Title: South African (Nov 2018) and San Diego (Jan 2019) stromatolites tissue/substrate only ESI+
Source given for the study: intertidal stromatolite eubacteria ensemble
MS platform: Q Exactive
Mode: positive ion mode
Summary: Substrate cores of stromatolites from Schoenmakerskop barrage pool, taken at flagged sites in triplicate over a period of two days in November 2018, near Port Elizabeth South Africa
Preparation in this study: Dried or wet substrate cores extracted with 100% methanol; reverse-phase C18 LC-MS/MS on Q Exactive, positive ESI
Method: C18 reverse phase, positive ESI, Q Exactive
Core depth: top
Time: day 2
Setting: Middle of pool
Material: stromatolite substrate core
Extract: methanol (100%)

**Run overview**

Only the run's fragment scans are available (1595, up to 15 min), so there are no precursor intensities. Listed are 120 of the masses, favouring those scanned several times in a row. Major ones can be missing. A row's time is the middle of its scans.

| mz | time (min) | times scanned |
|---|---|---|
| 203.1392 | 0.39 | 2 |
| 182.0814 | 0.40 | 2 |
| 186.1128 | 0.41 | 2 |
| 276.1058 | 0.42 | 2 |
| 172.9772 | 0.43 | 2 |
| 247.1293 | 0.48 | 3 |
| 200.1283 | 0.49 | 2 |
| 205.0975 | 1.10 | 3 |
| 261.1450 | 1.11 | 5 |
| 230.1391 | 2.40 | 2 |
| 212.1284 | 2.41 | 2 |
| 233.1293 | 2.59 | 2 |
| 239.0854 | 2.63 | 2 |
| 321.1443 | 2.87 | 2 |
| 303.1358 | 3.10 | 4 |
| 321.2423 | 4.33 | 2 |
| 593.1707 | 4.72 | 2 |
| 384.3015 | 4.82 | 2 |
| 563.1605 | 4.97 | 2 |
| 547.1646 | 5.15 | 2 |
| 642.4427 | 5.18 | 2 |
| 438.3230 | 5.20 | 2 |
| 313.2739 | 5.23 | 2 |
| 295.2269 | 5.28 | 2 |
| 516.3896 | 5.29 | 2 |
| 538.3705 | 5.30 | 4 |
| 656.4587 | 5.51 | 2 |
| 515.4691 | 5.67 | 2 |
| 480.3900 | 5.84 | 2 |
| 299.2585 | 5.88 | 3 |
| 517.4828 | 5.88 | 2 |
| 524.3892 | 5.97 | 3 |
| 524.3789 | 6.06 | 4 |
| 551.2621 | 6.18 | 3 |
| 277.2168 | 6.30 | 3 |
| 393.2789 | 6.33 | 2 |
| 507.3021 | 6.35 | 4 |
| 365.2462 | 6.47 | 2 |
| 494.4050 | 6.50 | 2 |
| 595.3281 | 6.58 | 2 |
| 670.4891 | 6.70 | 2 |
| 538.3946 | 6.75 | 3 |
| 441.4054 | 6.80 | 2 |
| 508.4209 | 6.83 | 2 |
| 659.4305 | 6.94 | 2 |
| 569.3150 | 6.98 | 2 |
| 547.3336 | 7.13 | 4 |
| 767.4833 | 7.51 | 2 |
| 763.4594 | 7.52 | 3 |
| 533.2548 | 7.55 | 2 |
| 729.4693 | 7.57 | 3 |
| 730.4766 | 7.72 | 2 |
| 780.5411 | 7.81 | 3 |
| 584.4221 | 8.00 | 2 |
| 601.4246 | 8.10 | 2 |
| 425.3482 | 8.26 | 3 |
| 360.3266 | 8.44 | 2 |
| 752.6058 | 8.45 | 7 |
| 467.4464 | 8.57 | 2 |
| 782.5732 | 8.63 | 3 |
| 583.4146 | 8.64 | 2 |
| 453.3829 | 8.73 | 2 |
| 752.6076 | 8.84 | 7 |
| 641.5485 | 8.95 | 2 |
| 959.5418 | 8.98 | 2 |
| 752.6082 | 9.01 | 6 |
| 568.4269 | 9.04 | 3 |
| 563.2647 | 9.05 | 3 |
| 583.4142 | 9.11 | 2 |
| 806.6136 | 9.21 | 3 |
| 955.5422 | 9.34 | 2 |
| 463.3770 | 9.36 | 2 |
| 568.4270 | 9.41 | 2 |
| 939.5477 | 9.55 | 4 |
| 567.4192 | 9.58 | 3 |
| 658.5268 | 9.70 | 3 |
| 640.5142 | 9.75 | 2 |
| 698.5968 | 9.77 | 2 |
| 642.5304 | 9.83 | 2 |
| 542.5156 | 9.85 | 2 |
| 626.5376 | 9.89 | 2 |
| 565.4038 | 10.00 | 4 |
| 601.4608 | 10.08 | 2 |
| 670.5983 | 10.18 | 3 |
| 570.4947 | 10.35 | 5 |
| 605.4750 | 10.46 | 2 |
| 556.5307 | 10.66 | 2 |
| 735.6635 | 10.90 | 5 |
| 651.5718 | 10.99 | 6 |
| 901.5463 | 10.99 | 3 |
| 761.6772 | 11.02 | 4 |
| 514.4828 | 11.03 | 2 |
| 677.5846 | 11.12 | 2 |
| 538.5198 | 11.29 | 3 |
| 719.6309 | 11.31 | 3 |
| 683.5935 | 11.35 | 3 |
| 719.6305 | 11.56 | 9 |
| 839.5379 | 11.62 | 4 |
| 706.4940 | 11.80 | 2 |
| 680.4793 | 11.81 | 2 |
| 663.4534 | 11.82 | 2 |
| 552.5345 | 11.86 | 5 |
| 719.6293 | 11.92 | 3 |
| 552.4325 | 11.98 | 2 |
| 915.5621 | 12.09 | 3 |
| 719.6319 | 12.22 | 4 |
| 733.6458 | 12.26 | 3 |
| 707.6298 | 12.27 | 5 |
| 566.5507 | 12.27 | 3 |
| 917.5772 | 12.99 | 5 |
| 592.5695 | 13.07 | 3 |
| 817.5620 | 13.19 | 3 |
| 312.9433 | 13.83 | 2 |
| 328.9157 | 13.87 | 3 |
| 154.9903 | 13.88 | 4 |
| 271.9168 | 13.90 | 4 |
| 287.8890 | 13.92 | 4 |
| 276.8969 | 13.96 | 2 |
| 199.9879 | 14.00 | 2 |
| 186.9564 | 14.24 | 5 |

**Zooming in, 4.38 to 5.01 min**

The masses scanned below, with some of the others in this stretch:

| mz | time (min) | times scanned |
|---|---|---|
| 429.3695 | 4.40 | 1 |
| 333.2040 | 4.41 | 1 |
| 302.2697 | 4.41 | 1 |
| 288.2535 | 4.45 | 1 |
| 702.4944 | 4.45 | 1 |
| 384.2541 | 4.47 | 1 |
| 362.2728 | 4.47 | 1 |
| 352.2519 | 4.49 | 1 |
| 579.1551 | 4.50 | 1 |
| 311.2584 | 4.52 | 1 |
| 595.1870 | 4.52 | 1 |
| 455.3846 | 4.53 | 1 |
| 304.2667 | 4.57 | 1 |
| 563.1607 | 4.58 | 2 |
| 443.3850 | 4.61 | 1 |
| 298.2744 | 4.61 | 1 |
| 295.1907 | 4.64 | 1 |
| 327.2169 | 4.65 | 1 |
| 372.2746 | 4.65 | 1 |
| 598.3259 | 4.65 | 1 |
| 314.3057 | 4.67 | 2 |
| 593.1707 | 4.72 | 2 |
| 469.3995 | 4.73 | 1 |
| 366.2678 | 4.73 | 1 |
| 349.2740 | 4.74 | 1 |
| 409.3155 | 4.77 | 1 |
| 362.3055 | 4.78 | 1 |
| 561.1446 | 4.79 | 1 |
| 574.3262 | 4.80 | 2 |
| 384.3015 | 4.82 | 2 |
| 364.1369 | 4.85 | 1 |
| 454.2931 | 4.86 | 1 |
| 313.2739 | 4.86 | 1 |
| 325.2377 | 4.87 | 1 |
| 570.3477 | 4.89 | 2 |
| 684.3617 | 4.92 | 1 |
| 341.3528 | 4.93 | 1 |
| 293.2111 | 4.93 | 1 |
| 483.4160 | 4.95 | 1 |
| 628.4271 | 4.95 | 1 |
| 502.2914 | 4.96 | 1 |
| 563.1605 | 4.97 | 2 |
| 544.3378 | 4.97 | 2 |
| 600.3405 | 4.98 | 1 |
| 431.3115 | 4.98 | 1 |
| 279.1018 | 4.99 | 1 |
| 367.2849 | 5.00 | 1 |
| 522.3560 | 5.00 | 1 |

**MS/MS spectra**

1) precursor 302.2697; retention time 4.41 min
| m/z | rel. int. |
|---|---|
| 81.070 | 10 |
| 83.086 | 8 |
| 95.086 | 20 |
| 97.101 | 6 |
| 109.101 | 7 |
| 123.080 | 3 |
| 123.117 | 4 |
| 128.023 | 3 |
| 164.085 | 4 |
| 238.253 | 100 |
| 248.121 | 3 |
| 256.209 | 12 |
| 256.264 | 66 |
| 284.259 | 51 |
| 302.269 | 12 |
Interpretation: Level 3: related to *NC(CO)C(=O)O with * = one 18:1 alkyl chain, with -C4H6 (-54.0470 Da). That gives C17H35NO3 ([M+H]+). The formula is firmer than the structure.
Peaks:
- 81.070 = C6H9+
- 83.086 = C6H11+
- 95.086 = C7H11+
- 97.101 = C7H13+
- 109.101 = C8H13+
- 123.117 = C9H15+
- 238.253 = C16H32N+ (loss of CH2O2 + H2O)
- 256.264 = C16H34NO+ (loss of CH2O2)
- 284.259 = C17H34NO2+ (loss of H2O)
- 302.269 = C17H36NO3+ (precursor)

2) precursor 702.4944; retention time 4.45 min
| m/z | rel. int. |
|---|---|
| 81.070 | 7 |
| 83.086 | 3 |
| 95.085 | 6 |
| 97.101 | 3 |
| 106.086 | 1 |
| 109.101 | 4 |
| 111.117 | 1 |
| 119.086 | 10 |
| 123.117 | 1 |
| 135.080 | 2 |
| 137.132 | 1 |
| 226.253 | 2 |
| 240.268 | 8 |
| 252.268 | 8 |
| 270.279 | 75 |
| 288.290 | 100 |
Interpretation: Tentative formulas, best first: C41H68NO8+ 0.87. Top candidate: [M+H]+ of C41H67NO8. If C41H68NO8+: peaks explained: 288.290 C17H38NO2+, 270.279 C17H36NO+, 252.268 C17H34N+, 240.268 C16H34N+, 119.086 C9H11+, 109.101 C8H13+, 95.085 C7H11+, 81.070 C6H9+.

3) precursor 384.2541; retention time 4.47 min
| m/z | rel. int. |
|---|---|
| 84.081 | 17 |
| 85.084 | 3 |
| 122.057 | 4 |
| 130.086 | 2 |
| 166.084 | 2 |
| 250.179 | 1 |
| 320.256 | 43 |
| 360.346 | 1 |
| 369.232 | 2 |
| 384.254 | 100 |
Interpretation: Likely formula C19H39NO3S ([M+Na]+, ion C19H39NNaO3S+). (p = 0.91). Class: Carboxylic acids and derivatives. Another ion of the same compound would help confirm this.
Peaks:
- 84.081 = C5H10N+
- 122.057 = C5H9NNaO+
- 166.084 = C7H13NNaO2+
- 320.256 = C18H35NNaO2+ (loss of CH4OS)
- 384.254 = C19H39NNaO3S+ (precursor)

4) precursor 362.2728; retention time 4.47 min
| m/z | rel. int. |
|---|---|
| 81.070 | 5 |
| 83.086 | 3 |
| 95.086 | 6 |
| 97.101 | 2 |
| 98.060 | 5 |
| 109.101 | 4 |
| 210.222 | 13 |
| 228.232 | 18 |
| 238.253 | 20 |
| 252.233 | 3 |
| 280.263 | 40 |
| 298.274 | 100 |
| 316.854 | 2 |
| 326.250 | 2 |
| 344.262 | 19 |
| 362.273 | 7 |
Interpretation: Appears at about the same time as scan 3, and together they fit one molecule, C19H39NO3S, as [M+Na]+ there and [M+H]+ here. So this ion is probably C19H40NO3S+.
Peaks:
- 81.070 = C6H9+
- 95.086 = C7H11+
- 98.060 = C5H8NO+
- 109.101 = C8H13+
- 210.222 = C14H28N+
- 228.232 = C14H30NO+
- 238.253 = C16H32N+
- 280.263 = C18H34NO+
- 298.274 = C18H36NO2+ (loss of CH4OS)
- 344.262 = C19H38NO2S+ (loss of H2O)
- 362.273 = C19H40NO3S+ (precursor)

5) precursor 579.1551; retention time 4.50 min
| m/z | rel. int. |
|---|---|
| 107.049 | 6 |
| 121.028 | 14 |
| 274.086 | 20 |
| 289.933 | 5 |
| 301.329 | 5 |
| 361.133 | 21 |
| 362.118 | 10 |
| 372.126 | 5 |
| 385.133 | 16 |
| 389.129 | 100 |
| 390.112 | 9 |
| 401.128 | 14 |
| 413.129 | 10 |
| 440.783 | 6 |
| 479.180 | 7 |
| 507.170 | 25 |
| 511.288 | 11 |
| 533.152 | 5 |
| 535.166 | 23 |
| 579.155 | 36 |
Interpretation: Tentative composition C36H23N2O6+. (p = 0.83).
Peaks:
- 107.049 = C7H7O+
- 121.028 = C7H5O2+
- 274.086 = C18H12NO2+
- 361.133 = C25H17N2O+
- 362.118 = C25H16NO2+
- 385.133 = C27H17N2O+
- 389.129 = C26H17N2O2+
- 390.112 = C26H16NO3+
- 401.128 = C27H17N2O2+
- 413.129 = C28H17N2O2+
- 507.170 = C34H23N2O3+ (loss of C2O3)
- 533.152 = C35H21N2O4+ (loss of CH2O2)
- 535.166 = C35H23N2O4+ (loss of CO2)
- 579.155 = C36H23N2O6+ (precursor)

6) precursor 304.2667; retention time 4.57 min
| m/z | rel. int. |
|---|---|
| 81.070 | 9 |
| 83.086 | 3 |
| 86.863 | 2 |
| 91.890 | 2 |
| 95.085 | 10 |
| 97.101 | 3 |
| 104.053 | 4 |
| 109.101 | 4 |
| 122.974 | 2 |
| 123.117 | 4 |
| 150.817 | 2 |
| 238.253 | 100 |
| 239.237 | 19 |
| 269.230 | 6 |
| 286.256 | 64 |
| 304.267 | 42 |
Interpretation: Likely formula C17H37NOS ([M+H]+, ion C17H38NOS+). (p = 0.97).
Peaks:
- 81.070 = C6H9+
- 95.085 = C7H11+
- 104.053 = C4H10NS+
- 109.101 = C8H13+
- 238.253 = C16H32N+
- 239.237 = C16H31O+
- 269.230 = C17H33S+ (loss of H2O + NH3)
- 286.256 = C17H36NS+ (loss of H2O)
- 304.267 = C17H38NOS+ (precursor)

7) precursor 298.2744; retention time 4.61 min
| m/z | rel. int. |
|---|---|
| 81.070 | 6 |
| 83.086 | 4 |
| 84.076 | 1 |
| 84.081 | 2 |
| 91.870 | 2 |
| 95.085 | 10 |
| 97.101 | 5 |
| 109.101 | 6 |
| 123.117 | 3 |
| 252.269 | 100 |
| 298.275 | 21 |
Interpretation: Likely formula C18H35NO2 ([M+H]+, ion C18H36NO2+). (p = 0.94).
Peaks:
- 81.070 = C6H9+
- 83.086 = C6H11+
- 95.085 = C7H11+
- 97.101 = C7H13+
- 109.101 = C8H13+
- 252.269 = C17H34N+ (loss of CH2O2)
- 298.275 = C18H36NO2+ (precursor)
Possible structures for C18H35NO2 [M+H]+ (probability):
- 2-aminooctadec-9-enoic acid, CCCCCCCCC=CCCCCCCC(N)C(=O)O, p=0.41
- 6-dodecylpiperidine-2-carboxylic acid, CCCCCCCCCCCCC1CCCC(C(=O)O)N1, p=0.06
- none of these, p=0.53

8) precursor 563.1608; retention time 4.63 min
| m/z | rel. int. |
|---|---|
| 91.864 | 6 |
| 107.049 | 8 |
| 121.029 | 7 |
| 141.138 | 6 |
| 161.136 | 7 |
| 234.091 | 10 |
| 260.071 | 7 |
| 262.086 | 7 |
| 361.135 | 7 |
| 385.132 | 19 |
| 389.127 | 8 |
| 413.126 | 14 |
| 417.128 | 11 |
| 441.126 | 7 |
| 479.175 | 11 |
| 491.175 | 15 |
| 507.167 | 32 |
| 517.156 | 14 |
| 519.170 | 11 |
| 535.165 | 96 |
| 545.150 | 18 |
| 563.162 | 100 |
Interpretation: Tentative composition C36H23N2O5+. (p = 0.62).
Peaks:
- 107.049 = C7H7O+
- 121.029 = C7H5O2+
- 234.091 = C16H12NO+
- 260.071 = C17H10NO2+
- 262.086 = C17H12NO2+
- 361.135 = C25H17N2O+
- 385.132 = C27H17N2O+
- 389.127 = C26H17N2O2+
- 417.128 = C32H17O+
- 479.175 = C33H23N2O2+ (loss of C3O3)
- 491.175 = C34H23N2O2+ (loss of C2O3)
- 517.156 = C35H21N2O3+ (loss of CH2O2)
- 519.170 = C35H23N2O3+ (loss of CO2)
- 535.165 = C35H23N2O4+ (loss of CO)
- 545.150 = C36H21N2O4+ (loss of H2O)
- 563.162 = C36H23N2O5+ (precursor)

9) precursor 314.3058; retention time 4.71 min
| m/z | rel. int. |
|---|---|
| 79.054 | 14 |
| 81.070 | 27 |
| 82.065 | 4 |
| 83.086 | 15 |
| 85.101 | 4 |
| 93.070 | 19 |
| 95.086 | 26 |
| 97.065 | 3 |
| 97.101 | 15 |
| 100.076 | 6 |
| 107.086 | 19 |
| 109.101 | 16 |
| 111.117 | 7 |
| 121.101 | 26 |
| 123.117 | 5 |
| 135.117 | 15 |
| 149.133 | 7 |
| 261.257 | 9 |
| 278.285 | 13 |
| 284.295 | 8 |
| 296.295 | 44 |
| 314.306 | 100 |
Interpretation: Composition C19H40NO2+; not identified further. (p = 1.00).
Peaks:
- 79.054 = C6H7+
- 81.070 = C6H9+
- 82.065 = C5H8N+
- 83.086 = C6H11+
- 85.101 = C6H13+
- 93.070 = C7H9+
- 95.086 = C7H11+
- 97.065 = C6H9O+
- 97.101 = C7H13+
- 100.076 = C5H10NO+
- 107.086 = C8H11+
- 109.101 = C8H13+
- 111.117 = C8H15+
- 121.101 = C9H13+
- 123.117 = C9H15+
- 135.117 = C10H15+
- 149.133 = C11H17+
- 261.257 = C19H33+ (loss of 2 H2O + NH3)
- 278.285 = C19H36N+ (loss of 2 H2O)
- 284.295 = C18H38NO+ (loss of CH2O)
- 296.295 = C19H38NO+ (loss of H2O)
- 314.306 = C19H40NO2+ (precursor)

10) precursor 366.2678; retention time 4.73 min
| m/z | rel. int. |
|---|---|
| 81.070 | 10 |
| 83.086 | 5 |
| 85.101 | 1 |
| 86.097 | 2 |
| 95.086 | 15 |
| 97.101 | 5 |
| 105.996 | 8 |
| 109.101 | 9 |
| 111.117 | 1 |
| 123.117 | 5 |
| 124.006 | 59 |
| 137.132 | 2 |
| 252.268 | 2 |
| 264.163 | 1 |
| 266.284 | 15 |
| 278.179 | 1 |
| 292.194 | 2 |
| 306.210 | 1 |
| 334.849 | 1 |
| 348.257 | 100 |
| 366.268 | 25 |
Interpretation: Likely formula C18H39NO4S ([M+H]+, ion C18H40NO4S+). (p = 0.98).
Peaks:
- 81.070 = C6H9+
- 83.086 = C6H11+
- 95.086 = C7H11+
- 97.101 = C7H13+
- 105.996 = C2H4NO2S+
- 109.101 = C8H13+
- 123.117 = C9H15+
- 124.006 = C2H6NO3S+
- 266.284 = C18H36N+
- 348.257 = C18H38NO3S+ (loss of H2O)
- 366.268 = C18H40NO4S+ (precursor)
Possible structures for C18H39NO4S [M+H]+ (probability):
- 2-amino-3-hydroxy-octadecane-1-sulfonate, CCCCCCCCCCCCCCCC(O)C(N)CS(=O)(=O)O, p=0.49
- none of these, p=0.51

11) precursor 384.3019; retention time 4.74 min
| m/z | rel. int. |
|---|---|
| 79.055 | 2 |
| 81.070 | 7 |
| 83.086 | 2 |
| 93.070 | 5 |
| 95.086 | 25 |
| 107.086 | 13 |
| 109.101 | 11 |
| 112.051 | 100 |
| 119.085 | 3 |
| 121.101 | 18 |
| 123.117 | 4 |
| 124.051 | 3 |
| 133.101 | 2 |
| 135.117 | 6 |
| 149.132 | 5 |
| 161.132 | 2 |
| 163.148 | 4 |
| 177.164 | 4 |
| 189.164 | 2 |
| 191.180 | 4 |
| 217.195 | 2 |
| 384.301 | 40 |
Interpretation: Likely formula C24H37N3O ([M+H]+, ion C24H38N3O+). (p = 0.71).
Peaks:
- 81.070 = C6H9+
- 93.070 = C7H9+
- 95.086 = C7H11+
- 107.086 = C8H11+
- 109.101 = C8H13+
- 112.051 = C4H6N3O+
- 121.101 = C9H13+
- 123.117 = C9H15+
- 135.117 = C10H15+
- 149.132 = C11H17+
- 177.164 = C13H21+
- 191.180 = C14H23+
- 384.301 = C24H38N3O+ (precursor)

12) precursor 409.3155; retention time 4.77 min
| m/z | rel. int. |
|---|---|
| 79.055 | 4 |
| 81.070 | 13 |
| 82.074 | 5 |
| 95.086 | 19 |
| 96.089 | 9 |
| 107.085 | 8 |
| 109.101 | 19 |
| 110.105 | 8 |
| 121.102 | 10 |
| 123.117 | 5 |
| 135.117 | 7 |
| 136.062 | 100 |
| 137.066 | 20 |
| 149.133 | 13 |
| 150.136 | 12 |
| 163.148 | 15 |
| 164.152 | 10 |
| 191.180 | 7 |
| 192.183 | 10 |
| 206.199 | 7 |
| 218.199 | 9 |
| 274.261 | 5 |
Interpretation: Tentative composition C25H38N5+. The selected precursor is its M+1 isotope peak. (p = 0.70)

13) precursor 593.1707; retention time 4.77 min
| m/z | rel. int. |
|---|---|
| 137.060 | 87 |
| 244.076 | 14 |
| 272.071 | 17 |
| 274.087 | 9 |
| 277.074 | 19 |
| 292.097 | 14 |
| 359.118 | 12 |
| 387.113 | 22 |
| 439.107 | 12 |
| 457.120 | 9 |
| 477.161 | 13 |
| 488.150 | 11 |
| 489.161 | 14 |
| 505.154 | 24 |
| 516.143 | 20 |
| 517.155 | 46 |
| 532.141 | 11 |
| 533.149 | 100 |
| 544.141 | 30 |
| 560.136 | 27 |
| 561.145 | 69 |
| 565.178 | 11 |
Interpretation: Tentative composition C37H25N2O6+. (p = 0.56).
Peaks:
- 137.060 = C8H9O2+
- 244.076 = C17H10NO+
- 272.071 = C18H10NO2+
- 274.087 = C18H12NO2+
- 277.074 = C17H11NO3+•
- 292.097 = C18H14NO3+
- 359.118 = C25H15N2O+
- 387.113 = C26H15N2O2+
- 439.107 = C29H15N2O3+
- 457.120 = C29H17N2O4+
- 477.161 = C33H21N2O2+
- 488.150 = C31H22NO5+
- 489.161 = C34H21N2O2+
- 505.154 = C34H21N2O3+ (loss of C3H4O3)
- 516.143 = C32H22NO6+ (loss of C5H3N)
- 517.155 = C35H21N2O3+ (loss of C2H4O3)
- 532.141 = C35H20N2O4+•
- 533.149 = C35H21N2O4+ (loss of C2H4O2)
- 544.141 = C36H20N2O4+•
- 560.136 = C36H20N2O5+•
- 561.145 = C36H21N2O5+ (loss of CH4O)
- 565.178 = C36H25N2O5+ (loss of CO)

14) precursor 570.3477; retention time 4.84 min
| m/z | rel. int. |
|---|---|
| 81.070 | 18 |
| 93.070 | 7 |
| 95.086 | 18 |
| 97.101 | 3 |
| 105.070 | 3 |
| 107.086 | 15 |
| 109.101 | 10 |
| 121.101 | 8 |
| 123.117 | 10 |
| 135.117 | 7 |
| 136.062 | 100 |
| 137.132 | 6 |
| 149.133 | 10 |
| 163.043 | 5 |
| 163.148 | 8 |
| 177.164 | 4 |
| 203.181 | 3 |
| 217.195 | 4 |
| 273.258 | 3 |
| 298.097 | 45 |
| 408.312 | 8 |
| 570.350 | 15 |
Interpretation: Low-mass fragments fit 163.148 C12H19+, 149.133 C11H17+, 137.132 C10H17+, 136.062 C5H6N5+, 135.117 C10H15+, 123.117 C9H15+, 121.101 C9H13+, 109.101 C8H13+, 107.086 C8H11+, 95.086 C7H11+, 93.070 C7H9+, 81.070 C6H9+. Commonly read as 136.062 (protonated adenine), though other structures fit.

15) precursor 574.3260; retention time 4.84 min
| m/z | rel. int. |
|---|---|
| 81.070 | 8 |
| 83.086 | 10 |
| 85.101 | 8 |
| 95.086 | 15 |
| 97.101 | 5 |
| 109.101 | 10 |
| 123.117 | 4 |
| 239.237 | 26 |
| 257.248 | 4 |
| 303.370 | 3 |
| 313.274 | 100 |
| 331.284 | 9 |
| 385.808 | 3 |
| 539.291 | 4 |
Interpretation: Tentatively the lipid SQMG 16:0 (C25H48O11S, [M+NH4]+). (p = 0.59).
Peaks:
- 81.070 = C6H9+
- 83.086 = C6H11+
- 85.101 = C6H13+
- 95.086 = C7H11+
- 97.101 = C7H13+
- 109.101 = C8H13+
- 239.237 = C16H31O+
- 257.248 = C16H33O2+
- 313.274 = C19H37O3+
- 331.284 = C19H39O4+

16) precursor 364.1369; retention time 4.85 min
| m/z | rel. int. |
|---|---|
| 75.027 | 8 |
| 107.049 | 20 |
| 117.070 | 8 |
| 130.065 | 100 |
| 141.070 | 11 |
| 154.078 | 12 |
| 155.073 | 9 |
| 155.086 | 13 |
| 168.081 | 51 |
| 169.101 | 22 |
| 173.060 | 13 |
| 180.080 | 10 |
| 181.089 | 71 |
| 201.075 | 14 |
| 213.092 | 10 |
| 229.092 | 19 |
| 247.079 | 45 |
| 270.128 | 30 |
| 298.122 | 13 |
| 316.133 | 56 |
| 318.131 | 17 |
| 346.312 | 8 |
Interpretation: Likely formula C22H21NO2S ([M+H]+, ion C22H22NO2S+). (p = 0.88).
Peaks:
- 75.027 = C3H7S+
- 107.049 = C7H7O+
- 117.070 = C9H9+
- 130.065 = C9H8N+
- 141.070 = C11H9+
- 154.078 = C12H10+•
- 155.086 = C12H11+
- 168.081 = C12H10N+
- 169.101 = C13H13+
- 173.060 = C11H9O2+
- 180.080 = C13H10N+
- 181.089 = C13H11N+•
- 213.092 = C14H13O2+
- 229.092 = C14H15NS+•
- 247.079 = C14H15O2S+
- 270.128 = C20H16N+ (loss of C2H6O2S)
- 298.122 = C21H16NO+
- 316.133 = C21H18NO2+ (loss of CH4S)
- 318.131 = C21H20NS+ (loss of CH2O2)

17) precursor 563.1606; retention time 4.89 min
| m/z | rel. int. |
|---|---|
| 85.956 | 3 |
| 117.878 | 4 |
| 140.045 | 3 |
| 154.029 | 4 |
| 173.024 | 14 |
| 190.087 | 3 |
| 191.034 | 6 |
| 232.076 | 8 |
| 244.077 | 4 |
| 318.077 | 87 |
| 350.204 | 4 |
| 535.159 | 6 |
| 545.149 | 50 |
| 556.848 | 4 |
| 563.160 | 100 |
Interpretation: Tentative composition C36H23N2O5+. (p = 0.57).
Peaks:
- 191.034 = C10H7O4+
- 232.076 = C16H10NO+
- 318.077 = C19H12NO4+
- 545.149 = C36H21N2O4+ (loss of H2O)
- 563.160 = C36H23N2O5+ (precursor)

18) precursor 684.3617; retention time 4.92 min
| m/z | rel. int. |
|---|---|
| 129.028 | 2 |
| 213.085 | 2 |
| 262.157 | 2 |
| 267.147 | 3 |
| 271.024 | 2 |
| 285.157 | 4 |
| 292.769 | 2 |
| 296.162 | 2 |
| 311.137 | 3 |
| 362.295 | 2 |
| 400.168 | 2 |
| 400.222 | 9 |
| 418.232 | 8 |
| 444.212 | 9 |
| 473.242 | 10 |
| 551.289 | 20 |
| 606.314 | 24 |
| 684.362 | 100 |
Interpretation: Mass differences fit C6H6 to 606.314. Tentative formulas, best first: C38H51N3NaO7+ 0.11.

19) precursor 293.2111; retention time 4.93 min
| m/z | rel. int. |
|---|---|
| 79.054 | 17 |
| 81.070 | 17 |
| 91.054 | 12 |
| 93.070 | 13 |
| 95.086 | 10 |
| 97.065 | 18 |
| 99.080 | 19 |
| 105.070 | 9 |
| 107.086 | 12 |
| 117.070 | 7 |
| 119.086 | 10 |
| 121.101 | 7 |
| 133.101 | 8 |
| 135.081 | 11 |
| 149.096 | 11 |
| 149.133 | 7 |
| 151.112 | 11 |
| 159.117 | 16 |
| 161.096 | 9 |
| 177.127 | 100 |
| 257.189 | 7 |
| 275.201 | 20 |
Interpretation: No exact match. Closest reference: FA 18:3;O ([M+H]+ 295.2268), shifted by -2.0157 (-H2). That gives C18H28O3 ([M+H]+). Suggests two fewer hydrogens (one more ring or double bond). Treat the relationship as a lead only.
Peaks:
- 79.054 = C6H7+
- 81.070 = C6H9+
- 91.054 = C7H7+
- 93.070 = C7H9+
- 95.086 = C7H11+
- 97.065 = C6H9O+
- 99.080 = C6H11O+
- 105.070 = C8H9+
- 107.086 = C8H11+
- 117.070 = C9H9+
- 119.086 = C9H11+
- 121.101 = C9H13+
- 133.101 = C10H13+
- 135.081 = C9H11O+
- 149.096 = C10H13O+
- 149.133 = C11H17+
- 151.112 = C10H15O+
- 159.117 = C12H15+
- 161.096 = C11H13O+
- 177.127 = C12H17O+
- 275.201 = C18H27O2+ (loss of H2O)

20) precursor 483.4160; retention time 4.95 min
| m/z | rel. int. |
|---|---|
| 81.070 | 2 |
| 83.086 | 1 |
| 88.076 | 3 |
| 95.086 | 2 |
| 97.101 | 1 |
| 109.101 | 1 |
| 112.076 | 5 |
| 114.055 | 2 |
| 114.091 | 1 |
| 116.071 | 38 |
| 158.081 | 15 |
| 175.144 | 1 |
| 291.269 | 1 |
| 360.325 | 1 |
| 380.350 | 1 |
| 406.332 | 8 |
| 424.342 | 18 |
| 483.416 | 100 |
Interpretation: Tentative composition C28H55N2O4+. (p = 0.70).
Peaks:
- 81.070 = C6H9+
- 88.076 = C4H10NO+
- 95.086 = C7H11+
- 112.076 = C6H10NO+
- 116.071 = C5H10NO2+
- 158.081 = C7H12NO3+
- 406.332 = C25H44NO3+
- 424.342 = C25H46NO4+ (loss of C3H9N)
- 483.416 = C28H55N2O4+ (precursor)

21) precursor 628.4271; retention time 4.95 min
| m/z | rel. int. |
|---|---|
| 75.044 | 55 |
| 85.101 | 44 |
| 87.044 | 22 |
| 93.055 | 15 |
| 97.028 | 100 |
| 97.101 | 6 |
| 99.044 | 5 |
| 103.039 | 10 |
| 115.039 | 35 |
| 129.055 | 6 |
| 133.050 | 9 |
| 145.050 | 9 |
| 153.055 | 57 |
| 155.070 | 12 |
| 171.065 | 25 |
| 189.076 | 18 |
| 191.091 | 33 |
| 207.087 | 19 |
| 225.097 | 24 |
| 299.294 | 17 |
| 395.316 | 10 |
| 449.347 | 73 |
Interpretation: Likely formula C30H58O12 ([M+NH4]+, ion C30H62NO12+). (p = 0.99).
Peaks:
- 75.044 = C3H7O2+
- 85.101 = C6H13+
- 87.044 = C4H7O2+
- 93.055 = C3H9O3+
- 97.028 = C5H5O2+
- 97.101 = C7H13+
- 99.044 = C5H7O2+
- 103.039 = C4H7O3+
- 115.039 = C5H7O3+
- 129.055 = C6H9O3+
- 133.050 = C5H9O4+
- 145.050 = C6H9O4+
- 153.055 = C8H9O3+
- 155.070 = C8H11O3+
- 171.065 = C8H11O4+
- 189.076 = C8H13O5+
- 191.091 = C8H15O5+
- 207.087 = C8H15O6+
- 225.097 = C8H17O7+
- 299.294 = C19H39O2+
- 449.347 = C24H49O7+

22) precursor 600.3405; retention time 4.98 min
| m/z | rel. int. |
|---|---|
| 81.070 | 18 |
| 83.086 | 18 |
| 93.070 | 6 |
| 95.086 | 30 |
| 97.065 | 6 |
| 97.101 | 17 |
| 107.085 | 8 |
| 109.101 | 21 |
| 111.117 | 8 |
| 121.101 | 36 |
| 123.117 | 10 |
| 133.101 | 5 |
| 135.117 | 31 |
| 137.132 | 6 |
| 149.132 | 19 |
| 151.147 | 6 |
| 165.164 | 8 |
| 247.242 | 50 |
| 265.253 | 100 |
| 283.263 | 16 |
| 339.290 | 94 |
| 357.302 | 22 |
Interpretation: Composition C27H54NO11S+; not identified further. (p = 0.95).
Peaks:
- 81.070 = C6H9+
- 83.086 = C6H11+
- 93.070 = C7H9+
- 95.086 = C7H11+
- 97.065 = C6H9O+
- 97.101 = C7H13+
- 107.085 = C8H11+
- 109.101 = C8H13+
- 111.117 = C8H15+
- 121.101 = C9H13+
- 123.117 = C9H15+
- 133.101 = C10H13+
- 135.117 = C10H15+
- 137.132 = C10H17+
- 149.132 = C11H17+
- 151.147 = C11H19+
- 165.164 = C12H21+
- 247.242 = C18H31+
- 265.253 = C18H33O+
- 283.263 = C18H35O2+
- 339.290 = C21H39O3+
- 357.302 = C24H39NO+•

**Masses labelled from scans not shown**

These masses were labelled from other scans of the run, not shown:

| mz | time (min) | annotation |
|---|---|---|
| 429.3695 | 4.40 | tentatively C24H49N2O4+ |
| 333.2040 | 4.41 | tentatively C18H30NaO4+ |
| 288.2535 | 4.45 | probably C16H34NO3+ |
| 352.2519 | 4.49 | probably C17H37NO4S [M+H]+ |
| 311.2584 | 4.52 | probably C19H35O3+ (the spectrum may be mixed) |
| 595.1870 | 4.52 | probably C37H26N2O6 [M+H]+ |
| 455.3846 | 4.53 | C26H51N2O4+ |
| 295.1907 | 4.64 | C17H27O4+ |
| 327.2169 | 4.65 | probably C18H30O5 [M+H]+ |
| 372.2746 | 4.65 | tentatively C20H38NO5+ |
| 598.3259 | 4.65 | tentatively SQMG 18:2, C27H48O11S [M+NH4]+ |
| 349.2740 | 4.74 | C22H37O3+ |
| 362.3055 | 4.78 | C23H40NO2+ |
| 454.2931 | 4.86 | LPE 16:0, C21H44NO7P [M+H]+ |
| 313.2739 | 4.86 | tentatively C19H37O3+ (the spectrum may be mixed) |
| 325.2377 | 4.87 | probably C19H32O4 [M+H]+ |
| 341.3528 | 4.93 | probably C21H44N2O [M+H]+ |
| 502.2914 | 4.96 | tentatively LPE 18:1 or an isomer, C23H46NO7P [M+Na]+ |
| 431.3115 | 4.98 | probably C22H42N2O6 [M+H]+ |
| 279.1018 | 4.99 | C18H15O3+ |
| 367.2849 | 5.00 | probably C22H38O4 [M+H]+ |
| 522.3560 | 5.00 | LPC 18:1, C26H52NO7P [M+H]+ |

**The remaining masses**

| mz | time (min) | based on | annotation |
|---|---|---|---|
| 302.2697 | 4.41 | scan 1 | probably C17H35NO3 [M+H]+ |
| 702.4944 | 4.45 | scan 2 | unknown |
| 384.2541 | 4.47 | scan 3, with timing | probably [M+Na]+ of the molecule that gives 362.2728 (C19H39NO3S) |
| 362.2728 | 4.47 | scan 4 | probably C19H39NO3S [M+H]+ |
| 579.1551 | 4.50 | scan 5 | tentatively C36H23N2O6+ |
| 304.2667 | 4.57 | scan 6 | probably C17H37NOS [M+H]+ |
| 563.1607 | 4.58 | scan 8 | tentatively C36H23N2O5+ |
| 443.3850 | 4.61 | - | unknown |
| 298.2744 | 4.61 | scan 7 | probably C18H35NO2 [M+H]+ |
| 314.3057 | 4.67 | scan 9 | C19H40NO2+ |
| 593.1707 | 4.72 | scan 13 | tentatively C37H25N2O6+ |
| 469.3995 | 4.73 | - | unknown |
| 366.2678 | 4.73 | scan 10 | probably C18H39NO4S [M+H]+ |
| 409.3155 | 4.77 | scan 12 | perhaps an isotope peak of C25H38N5+ |
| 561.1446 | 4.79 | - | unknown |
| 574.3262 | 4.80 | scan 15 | tentatively SQMG 16:0, C25H48O11S [M+NH4]+ |
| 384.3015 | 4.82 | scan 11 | probably C24H37N3O [M+H]+ |
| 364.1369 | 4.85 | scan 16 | probably C22H21NO2S [M+H]+ |
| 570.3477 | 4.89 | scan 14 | unknown |
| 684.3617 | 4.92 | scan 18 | unknown |
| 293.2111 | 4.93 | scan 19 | probably C18H28O3 [M+H]+ |
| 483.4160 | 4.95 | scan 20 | tentatively C28H55N2O4+ |
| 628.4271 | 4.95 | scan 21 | probably C30H58O12 [M+NH4]+ |
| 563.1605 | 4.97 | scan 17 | tentatively C36H23N2O5+ |
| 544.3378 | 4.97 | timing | probably [M+Na]+ of the molecule that gives 522.3560 (LPC 18:1) |
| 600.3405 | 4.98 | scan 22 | C27H54NO11S+ |

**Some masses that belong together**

- At 4.47 min, 2 masses probably come from one molecule, C19H39NO3S: 362.2728 [M+H]+ and 384.2541 [M+Na]+.
- At 5.00 min, 2 masses probably come from one molecule, LPC 18:1 (C26H52NO7P): 522.3560 [M+H]+ and 544.3378 [M+Na]+.